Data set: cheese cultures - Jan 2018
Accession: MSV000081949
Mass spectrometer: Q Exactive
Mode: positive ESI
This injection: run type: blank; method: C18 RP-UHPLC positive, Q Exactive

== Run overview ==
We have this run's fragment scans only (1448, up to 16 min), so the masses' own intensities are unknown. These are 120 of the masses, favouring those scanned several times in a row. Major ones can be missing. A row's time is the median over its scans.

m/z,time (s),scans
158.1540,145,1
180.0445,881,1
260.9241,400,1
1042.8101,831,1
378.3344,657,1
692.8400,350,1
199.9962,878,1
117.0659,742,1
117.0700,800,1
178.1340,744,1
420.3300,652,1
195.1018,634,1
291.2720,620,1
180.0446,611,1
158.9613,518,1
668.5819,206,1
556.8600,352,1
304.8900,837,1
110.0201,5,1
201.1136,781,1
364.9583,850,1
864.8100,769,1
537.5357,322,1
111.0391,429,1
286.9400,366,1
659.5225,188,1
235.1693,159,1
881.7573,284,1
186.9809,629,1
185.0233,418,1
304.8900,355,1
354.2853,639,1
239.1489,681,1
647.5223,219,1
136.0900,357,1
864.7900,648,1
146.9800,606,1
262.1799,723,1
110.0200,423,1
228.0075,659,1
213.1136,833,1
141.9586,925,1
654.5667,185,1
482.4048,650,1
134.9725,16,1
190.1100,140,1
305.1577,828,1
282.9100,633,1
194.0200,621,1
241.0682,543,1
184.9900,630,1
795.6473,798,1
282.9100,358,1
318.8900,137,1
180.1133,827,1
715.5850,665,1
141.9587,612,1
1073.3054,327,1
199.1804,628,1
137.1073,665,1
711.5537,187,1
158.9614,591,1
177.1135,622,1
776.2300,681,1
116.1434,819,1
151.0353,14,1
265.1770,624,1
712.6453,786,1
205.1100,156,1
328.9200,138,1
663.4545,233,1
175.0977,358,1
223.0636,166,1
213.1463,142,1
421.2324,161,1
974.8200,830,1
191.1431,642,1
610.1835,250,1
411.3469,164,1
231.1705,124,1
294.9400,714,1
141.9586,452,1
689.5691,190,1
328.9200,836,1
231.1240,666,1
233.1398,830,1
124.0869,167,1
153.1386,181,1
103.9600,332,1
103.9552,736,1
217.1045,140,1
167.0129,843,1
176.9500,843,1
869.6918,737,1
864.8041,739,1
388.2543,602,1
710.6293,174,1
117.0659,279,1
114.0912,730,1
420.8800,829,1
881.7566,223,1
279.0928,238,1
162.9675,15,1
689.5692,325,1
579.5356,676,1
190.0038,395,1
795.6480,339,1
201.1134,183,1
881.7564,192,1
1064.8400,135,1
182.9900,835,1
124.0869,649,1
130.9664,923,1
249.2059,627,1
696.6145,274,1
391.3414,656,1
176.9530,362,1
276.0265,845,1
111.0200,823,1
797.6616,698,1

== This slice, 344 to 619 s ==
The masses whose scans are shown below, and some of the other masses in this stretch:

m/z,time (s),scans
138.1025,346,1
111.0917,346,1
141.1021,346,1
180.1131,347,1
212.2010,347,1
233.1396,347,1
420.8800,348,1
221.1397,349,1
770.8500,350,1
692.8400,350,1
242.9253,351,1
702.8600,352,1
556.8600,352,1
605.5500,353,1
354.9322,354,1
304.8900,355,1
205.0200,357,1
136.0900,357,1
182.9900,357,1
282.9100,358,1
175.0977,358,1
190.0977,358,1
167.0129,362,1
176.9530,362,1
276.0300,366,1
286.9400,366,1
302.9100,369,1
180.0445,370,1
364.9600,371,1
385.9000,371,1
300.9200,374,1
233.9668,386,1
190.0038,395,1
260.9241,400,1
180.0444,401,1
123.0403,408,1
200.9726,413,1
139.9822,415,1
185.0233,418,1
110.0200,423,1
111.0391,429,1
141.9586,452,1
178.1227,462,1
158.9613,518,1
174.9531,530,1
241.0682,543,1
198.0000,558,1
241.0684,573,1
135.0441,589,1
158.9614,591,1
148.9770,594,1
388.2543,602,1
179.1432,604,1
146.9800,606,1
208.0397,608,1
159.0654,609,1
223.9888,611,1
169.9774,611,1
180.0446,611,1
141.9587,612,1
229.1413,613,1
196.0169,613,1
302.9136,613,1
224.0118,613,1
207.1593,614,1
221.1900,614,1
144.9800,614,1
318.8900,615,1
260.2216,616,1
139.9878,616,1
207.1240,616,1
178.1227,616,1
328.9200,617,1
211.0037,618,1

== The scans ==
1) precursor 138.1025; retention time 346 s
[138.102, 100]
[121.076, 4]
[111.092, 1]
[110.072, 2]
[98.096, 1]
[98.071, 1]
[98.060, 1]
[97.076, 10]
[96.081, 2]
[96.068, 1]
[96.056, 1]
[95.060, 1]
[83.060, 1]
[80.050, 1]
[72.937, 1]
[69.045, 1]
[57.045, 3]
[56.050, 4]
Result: The ion is C7H12N3+. (p = 1.00).
Peaks:
m/z 138.102 C7H12N3+ (precursor)
m/z 121.076 C7H9N2+
m/z 111.092 C6H11N2+
m/z 110.072 C5H8N3+
m/z 98.096 C6H12N+
m/z 98.071 C4H8N3+
m/z 97.076 C5H9N2+
m/z 96.081 C6H10N+
m/z 96.056 C4H6N3+
m/z 95.060 C5H7N2+
m/z 83.060 C4H7N2+
m/z 80.050 C5H6N+
m/z 69.045 C3H5N2+
m/z 57.045 C2H5N2+
m/z 56.050 C3H6N+

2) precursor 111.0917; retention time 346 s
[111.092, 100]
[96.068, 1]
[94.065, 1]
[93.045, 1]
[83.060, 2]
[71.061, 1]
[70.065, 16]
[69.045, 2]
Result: The ion is C6H11N2+. (p = 1.00).
Peaks:
m/z 111.092 C6H11N2+ (precursor)
m/z 94.065 C6H8N+
m/z 83.060 C4H7N2+
m/z 71.061 C3H7N2+
m/z 70.065 C4H8N+
m/z 69.045 C3H5N2+

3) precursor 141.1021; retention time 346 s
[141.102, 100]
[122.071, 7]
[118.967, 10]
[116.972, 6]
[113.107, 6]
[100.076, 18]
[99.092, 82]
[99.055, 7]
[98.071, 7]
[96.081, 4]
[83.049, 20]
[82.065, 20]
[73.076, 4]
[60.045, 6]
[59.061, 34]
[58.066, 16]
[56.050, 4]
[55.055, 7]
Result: The ion is C7H13N2O+. (p = 1.00).
Peaks:
m/z 141.102 C7H13N2O+ (precursor)
m/z 113.107 C6H13N2+
m/z 100.076 C5H10NO+
m/z 99.092 C5H11N2+
m/z 99.055 C4H7N2O+
m/z 96.081 C6H10N+
m/z 83.049 C5H7O+
m/z 82.065 C5H8N+
m/z 73.076 C3H9N2+
m/z 60.045 C2H6NO+
m/z 59.061 C2H7N2+
m/z 58.066 C3H8N+
m/z 56.050 C3H6N+
m/z 55.055 C4H7+

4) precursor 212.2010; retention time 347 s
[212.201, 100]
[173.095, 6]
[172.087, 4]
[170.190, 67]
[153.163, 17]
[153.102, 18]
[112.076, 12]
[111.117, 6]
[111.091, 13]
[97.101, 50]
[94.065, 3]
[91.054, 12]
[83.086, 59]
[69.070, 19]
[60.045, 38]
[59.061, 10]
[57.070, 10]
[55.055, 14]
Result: The ion is C13H26NO+. (p = 1.00).
Peaks:
m/z 212.201 C13H26NO+ (precursor)
m/z 170.190 C11H24N+
m/z 153.163 C11H21+
m/z 112.076 C6H10NO+
m/z 111.117 C8H15+
m/z 97.101 C7H13+
m/z 94.065 C6H8N+
m/z 91.054 C7H7+
m/z 83.086 C6H11+
m/z 69.070 C5H9+
m/z 60.045 C2H6NO+
m/z 57.070 C4H9+
m/z 55.055 C4H7+

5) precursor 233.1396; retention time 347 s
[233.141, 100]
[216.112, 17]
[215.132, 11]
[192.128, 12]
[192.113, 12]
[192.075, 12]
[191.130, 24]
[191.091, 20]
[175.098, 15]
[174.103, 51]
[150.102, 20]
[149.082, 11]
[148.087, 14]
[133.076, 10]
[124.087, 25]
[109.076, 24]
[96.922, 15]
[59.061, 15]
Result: Best ion formula, uncertain: C12H17N4O+. (p = 0.78).
Peaks:
m/z 233.141 C12H17N4O+ (precursor)
m/z 216.112 C12H14N3O+
m/z 192.113 C10H14N3O+
m/z 191.130 C10H15N4+
m/z 175.098 C9H11N4+
m/z 174.103 C10H12N3+
m/z 150.102 C8H12N3+
m/z 149.082 C7H9N4+
m/z 148.087 C8H10N3+
m/z 133.076 C8H9N2+
m/z 124.087 C6H10N3+
m/z 109.076 C6H9N2+
m/z 59.061 C2H7N2+

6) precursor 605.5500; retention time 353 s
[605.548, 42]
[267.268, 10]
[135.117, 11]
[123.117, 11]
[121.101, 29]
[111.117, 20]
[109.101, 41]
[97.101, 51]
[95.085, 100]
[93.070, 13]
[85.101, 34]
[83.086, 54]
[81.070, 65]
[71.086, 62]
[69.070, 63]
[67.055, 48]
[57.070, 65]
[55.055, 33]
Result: Likely formula C39H74O5 ([M+H-H2O]+, ion C39H73O4+). (p = 0.94).
Peaks:
m/z 605.548 C39H73O4+ (precursor)
m/z 267.268 C18H35O+
m/z 135.117 C10H15+
m/z 123.117 C9H15+
m/z 121.101 C9H13+
m/z 111.117 C8H15+
m/z 109.101 C8H13+
m/z 97.101 C7H13+
m/z 95.085 C7H11+
m/z 93.070 C7H9+
m/z 85.101 C6H13+
m/z 83.086 C6H11+
m/z 81.070 C6H9+
m/z 71.086 C5H11+
m/z 69.070 C5H9+
m/z 67.055 C5H7+
m/z 57.070 C4H9+
m/z 55.055 C4H7+

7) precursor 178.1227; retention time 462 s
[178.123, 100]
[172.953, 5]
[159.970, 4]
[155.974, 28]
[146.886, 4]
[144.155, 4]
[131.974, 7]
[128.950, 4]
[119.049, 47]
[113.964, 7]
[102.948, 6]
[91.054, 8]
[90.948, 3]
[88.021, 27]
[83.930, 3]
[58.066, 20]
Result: The ion is C11H16NO+. (p = 0.97).
Peaks:
m/z 178.123 C11H16NO+ (precursor)
m/z 119.049 C8H7O+
m/z 91.054 C7H7+
m/z 58.066 C3H8N+
Candidates for C11H16NO [M]+, with the chance of each:
(2-formylphenyl)methyl-trimethylazanium, C[N+](C)(C)Cc1ccccc1C=O 29%
(3-formylphenyl)methyl-trimethylazanium, C[N+](C)(C)Cc1cccc(C=O)c1 23%
trimethyl(phenacyl)azanium, C[N+](C)(C)CC(=O)c1ccccc1 12%
(4-formylphenyl)methyl-trimethylazanium, C[N+](C)(C)Cc1ccc(C=O)cc1 4%
not listed 32%

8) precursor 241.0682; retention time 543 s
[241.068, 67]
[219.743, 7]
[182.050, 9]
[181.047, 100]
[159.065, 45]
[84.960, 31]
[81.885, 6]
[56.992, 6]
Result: triacetin, CC(=O)OCC(COC(C)=O)OC(C)=O or a close isomer (C9H14O6, [M+Na]+). (p = 0.93). Class: Glycerolipids.
Peaks:
m/z 241.068 C9H14NaO6+ (precursor)
m/z 181.047 C7H10NaO4+
m/z 159.065 C7H11O4+
Candidates for C9H14O6 [M+Na]+, with the chance of each:
triacetin, CC(=O)OCC(COC(C)=O)OC(C)=O 44%
not listed 56%

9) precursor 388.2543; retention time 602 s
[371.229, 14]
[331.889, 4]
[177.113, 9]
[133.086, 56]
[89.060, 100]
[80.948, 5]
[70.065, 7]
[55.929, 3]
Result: Octaethylene glycol, OCCOCCOCCOCCOCCOCCOCCOCCO or a close isomer (C16H34O9, [M+NH4]+). (p = 0.91). Class: Organooxygen compounds.
Peaks:
m/z 177.113 C8H17O4+
m/z 133.086 C6H13O3+
m/z 89.060 C4H9O2+
Candidates for C16H34O9 [M+NH4]+, with the chance of each:
Octaethylene glycol, OCCOCCOCCOCCOCCOCCOCCOCCO 44%
not listed 56%

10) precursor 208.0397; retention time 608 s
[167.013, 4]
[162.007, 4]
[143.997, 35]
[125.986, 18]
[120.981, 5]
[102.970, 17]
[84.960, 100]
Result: Likely calcium adduct ion: CaC7H10N3O2+. (p = 0.80)

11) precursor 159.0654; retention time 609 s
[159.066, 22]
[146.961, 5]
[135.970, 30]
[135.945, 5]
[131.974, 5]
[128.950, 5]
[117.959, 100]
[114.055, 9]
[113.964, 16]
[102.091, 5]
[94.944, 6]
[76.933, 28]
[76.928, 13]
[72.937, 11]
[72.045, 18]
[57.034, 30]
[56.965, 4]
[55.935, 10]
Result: Likely formula C7H10O4 ([M+H]+, ion C7H11O4+). Some main peaks are unassigned, so the spectrum may be mixed.

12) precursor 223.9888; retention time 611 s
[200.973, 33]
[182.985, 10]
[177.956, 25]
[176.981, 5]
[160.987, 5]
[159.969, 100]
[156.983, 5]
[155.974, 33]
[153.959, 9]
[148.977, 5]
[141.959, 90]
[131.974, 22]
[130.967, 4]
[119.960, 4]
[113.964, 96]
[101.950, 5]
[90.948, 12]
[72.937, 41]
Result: Likely inorganic or metal-containing ion. (p = 0.80)

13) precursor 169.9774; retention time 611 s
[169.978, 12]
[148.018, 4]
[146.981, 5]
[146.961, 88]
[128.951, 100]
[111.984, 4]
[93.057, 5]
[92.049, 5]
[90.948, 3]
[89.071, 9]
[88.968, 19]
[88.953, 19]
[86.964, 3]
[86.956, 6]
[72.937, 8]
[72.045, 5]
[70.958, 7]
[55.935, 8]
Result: Likely inorganic or metal-containing ion. (p = 0.80)

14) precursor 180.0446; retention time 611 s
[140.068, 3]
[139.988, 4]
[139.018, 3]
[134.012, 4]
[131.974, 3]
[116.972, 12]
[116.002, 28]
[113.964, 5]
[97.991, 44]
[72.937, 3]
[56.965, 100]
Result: Likely calcium adduct ion: CaC6H10N3O+. (p = 0.94)

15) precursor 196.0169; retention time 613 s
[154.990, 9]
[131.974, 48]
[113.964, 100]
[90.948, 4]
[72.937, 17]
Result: Likely inorganic or metal-containing ion. (p = 0.80)

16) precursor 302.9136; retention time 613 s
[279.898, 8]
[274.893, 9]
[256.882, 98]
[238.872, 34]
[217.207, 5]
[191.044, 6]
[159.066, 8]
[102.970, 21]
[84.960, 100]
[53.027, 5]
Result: Likely inorganic or metal-containing ion. (p = 0.80)

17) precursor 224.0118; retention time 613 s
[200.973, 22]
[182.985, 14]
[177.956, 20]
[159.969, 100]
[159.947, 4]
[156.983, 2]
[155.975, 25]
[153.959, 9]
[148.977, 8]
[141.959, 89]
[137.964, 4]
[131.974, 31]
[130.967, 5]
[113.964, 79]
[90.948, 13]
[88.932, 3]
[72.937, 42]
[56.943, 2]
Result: Likely inorganic or metal-containing ion. (p = 0.80)

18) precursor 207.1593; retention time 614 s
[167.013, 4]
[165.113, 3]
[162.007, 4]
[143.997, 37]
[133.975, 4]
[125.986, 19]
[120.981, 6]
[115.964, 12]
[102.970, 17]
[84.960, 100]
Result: Best ion formula, uncertain: C10H23O4+. The call may need more than this one scan. Some main peaks are unassigned, so the spectrum may be mixed.

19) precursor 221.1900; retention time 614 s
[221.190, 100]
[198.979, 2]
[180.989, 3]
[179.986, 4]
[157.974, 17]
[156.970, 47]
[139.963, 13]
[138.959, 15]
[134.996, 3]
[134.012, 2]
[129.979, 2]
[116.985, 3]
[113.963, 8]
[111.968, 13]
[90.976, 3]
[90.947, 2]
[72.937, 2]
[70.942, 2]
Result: Likely inorganic or metal-containing ion. (p = 0.80)

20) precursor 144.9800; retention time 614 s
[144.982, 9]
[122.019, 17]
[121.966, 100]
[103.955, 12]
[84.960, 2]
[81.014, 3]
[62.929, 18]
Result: Likely inorganic or metal-containing ion. (p = 0.80)

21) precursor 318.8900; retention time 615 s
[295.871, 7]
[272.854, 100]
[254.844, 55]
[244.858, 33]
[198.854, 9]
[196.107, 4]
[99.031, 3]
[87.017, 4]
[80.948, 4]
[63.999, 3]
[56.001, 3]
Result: Likely inorganic or metal-containing ion. (p = 0.80)

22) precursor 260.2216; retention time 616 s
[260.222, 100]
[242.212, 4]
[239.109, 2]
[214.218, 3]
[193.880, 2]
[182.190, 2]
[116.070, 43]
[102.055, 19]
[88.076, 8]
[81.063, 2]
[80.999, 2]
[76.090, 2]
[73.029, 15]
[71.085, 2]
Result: [M+H]+ of C14H29NO3; probably CCCCCCCCCCNC(C(=O)O)C(C)O or a near isomer. (p = 0.71).
Peaks:
m/z 260.222 C14H30NO3+ (precursor)
m/z 242.212 C14H28NO2+
m/z 182.190 C12H24N+
m/z 116.070 C5H10NO2+
m/z 102.055 C4H8NO2+
m/z 88.076 C4H10NO+
m/z 73.029 C3H5O2+
m/z 71.085 C5H11+
Candidates for C14H29NO3 [M+H]+, with the chance of each:
CCCCCCCCCCNC(C(=O)O)C(C)O 20%
CCCCCCCCC(C)NC(C(=O)O)C(C)O 4%
not listed 76%

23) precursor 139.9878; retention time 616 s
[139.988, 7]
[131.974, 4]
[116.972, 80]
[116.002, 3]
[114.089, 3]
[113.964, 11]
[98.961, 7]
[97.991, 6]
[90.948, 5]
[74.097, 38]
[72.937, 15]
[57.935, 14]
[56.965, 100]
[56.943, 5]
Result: Likely inorganic or metal-containing ion. (p = 0.80)

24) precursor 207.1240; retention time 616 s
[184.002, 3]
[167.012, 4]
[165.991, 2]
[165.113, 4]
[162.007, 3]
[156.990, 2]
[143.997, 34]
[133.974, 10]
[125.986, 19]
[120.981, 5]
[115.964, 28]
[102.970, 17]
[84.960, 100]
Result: Best ion formula, uncertain: C10H15N4O+. Another ion of the same compound would help confirm this. Some main peaks are unassigned, so the spectrum may be mixed.

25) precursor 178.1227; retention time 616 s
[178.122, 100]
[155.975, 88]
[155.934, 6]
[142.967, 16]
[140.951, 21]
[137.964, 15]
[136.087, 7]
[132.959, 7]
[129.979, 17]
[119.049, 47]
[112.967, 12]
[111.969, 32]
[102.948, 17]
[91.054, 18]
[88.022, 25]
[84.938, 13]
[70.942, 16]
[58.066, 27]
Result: Best ion formula, uncertain: C11H16NO+. The call may need more than this one scan.

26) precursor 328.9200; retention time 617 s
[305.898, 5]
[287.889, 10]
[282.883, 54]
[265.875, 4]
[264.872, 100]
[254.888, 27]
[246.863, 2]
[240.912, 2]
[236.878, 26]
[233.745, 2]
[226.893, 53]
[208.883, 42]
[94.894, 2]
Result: Likely inorganic or metal-containing ion. (p = 0.80)

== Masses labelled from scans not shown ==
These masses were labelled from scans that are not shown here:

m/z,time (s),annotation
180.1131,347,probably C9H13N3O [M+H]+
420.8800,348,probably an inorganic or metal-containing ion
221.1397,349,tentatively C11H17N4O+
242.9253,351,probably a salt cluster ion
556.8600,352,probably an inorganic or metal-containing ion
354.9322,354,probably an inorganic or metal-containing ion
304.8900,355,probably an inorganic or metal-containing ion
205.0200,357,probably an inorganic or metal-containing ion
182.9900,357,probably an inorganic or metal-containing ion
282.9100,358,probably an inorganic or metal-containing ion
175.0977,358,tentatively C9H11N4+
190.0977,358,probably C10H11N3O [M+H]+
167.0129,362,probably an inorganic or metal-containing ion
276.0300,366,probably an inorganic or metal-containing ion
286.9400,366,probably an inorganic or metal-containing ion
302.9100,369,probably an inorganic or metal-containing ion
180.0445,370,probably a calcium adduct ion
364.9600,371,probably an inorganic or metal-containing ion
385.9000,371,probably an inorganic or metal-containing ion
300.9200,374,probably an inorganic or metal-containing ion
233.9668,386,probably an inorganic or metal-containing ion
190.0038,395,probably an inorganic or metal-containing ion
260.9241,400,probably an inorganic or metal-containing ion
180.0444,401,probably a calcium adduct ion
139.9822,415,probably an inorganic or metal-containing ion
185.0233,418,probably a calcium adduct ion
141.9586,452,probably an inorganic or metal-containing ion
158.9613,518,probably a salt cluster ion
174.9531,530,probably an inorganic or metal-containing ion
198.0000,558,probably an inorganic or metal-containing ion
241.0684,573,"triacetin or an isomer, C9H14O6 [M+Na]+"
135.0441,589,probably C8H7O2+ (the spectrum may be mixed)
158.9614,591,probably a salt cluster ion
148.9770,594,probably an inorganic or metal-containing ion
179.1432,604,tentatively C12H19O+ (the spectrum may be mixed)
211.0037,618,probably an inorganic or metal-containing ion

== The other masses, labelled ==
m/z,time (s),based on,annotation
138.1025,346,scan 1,C7H12N3+
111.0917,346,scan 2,C6H11N2+
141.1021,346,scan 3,C7H13N2O+
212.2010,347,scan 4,C13H26NO+
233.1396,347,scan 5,tentatively C12H17N4O+
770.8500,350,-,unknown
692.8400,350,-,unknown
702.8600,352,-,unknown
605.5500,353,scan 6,probably C39H74O5 [M+H-H2O]+
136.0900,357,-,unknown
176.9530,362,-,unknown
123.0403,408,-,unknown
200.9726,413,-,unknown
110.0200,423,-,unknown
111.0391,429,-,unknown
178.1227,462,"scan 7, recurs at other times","C11H16NO+ (perhaps background, or a peak's tail)"
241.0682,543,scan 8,"triacetin or an isomer, C9H14O6 [M+Na]+"
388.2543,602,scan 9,"Octaethylene glycol or an isomer, C16H34O9 [M+NH4]+, usually a lab contaminant"
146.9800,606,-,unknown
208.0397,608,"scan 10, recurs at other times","probably a calcium adduct ion (perhaps background, or a peak's tail)"
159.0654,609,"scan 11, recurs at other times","probably C7H10O4 [M+H]+ (the spectrum may be mixed) (perhaps background, or a peak's tail)"
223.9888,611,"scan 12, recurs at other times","probably an inorganic or metal-containing ion (perhaps background, or a peak's tail)"
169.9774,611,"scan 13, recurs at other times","probably an inorganic or metal-containing ion (perhaps background, or a peak's tail)"
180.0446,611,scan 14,probably a calcium adduct ion
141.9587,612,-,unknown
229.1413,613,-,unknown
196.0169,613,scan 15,probably an inorganic or metal-containing ion
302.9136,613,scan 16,probably an inorganic or metal-containing ion
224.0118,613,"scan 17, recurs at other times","probably an inorganic or metal-containing ion (perhaps background, or a peak's tail)"
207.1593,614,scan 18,tentatively C10H23O4+ (the spectrum may be mixed)
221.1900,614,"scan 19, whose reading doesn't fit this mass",unknown
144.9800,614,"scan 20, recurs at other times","probably an inorganic or metal-containing ion (perhaps background, or a peak's tail)"
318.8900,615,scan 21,probably an inorganic or metal-containing ion
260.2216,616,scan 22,"likely CCCCCCCCCCNC(C(=O)O)C(C)O or an isomer, C14H29NO3 [M+H]+"
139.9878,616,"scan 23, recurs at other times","probably an inorganic or metal-containing ion (perhaps background, or a peak's tail)"
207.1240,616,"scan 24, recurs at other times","tentatively C10H15N4O+ (the spectrum may be mixed) (perhaps background, or a peak's tail)"
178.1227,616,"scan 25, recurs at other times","tentatively C11H16NO+ (perhaps background, or a peak's tail)"
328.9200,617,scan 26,probably an inorganic or metal-containing ion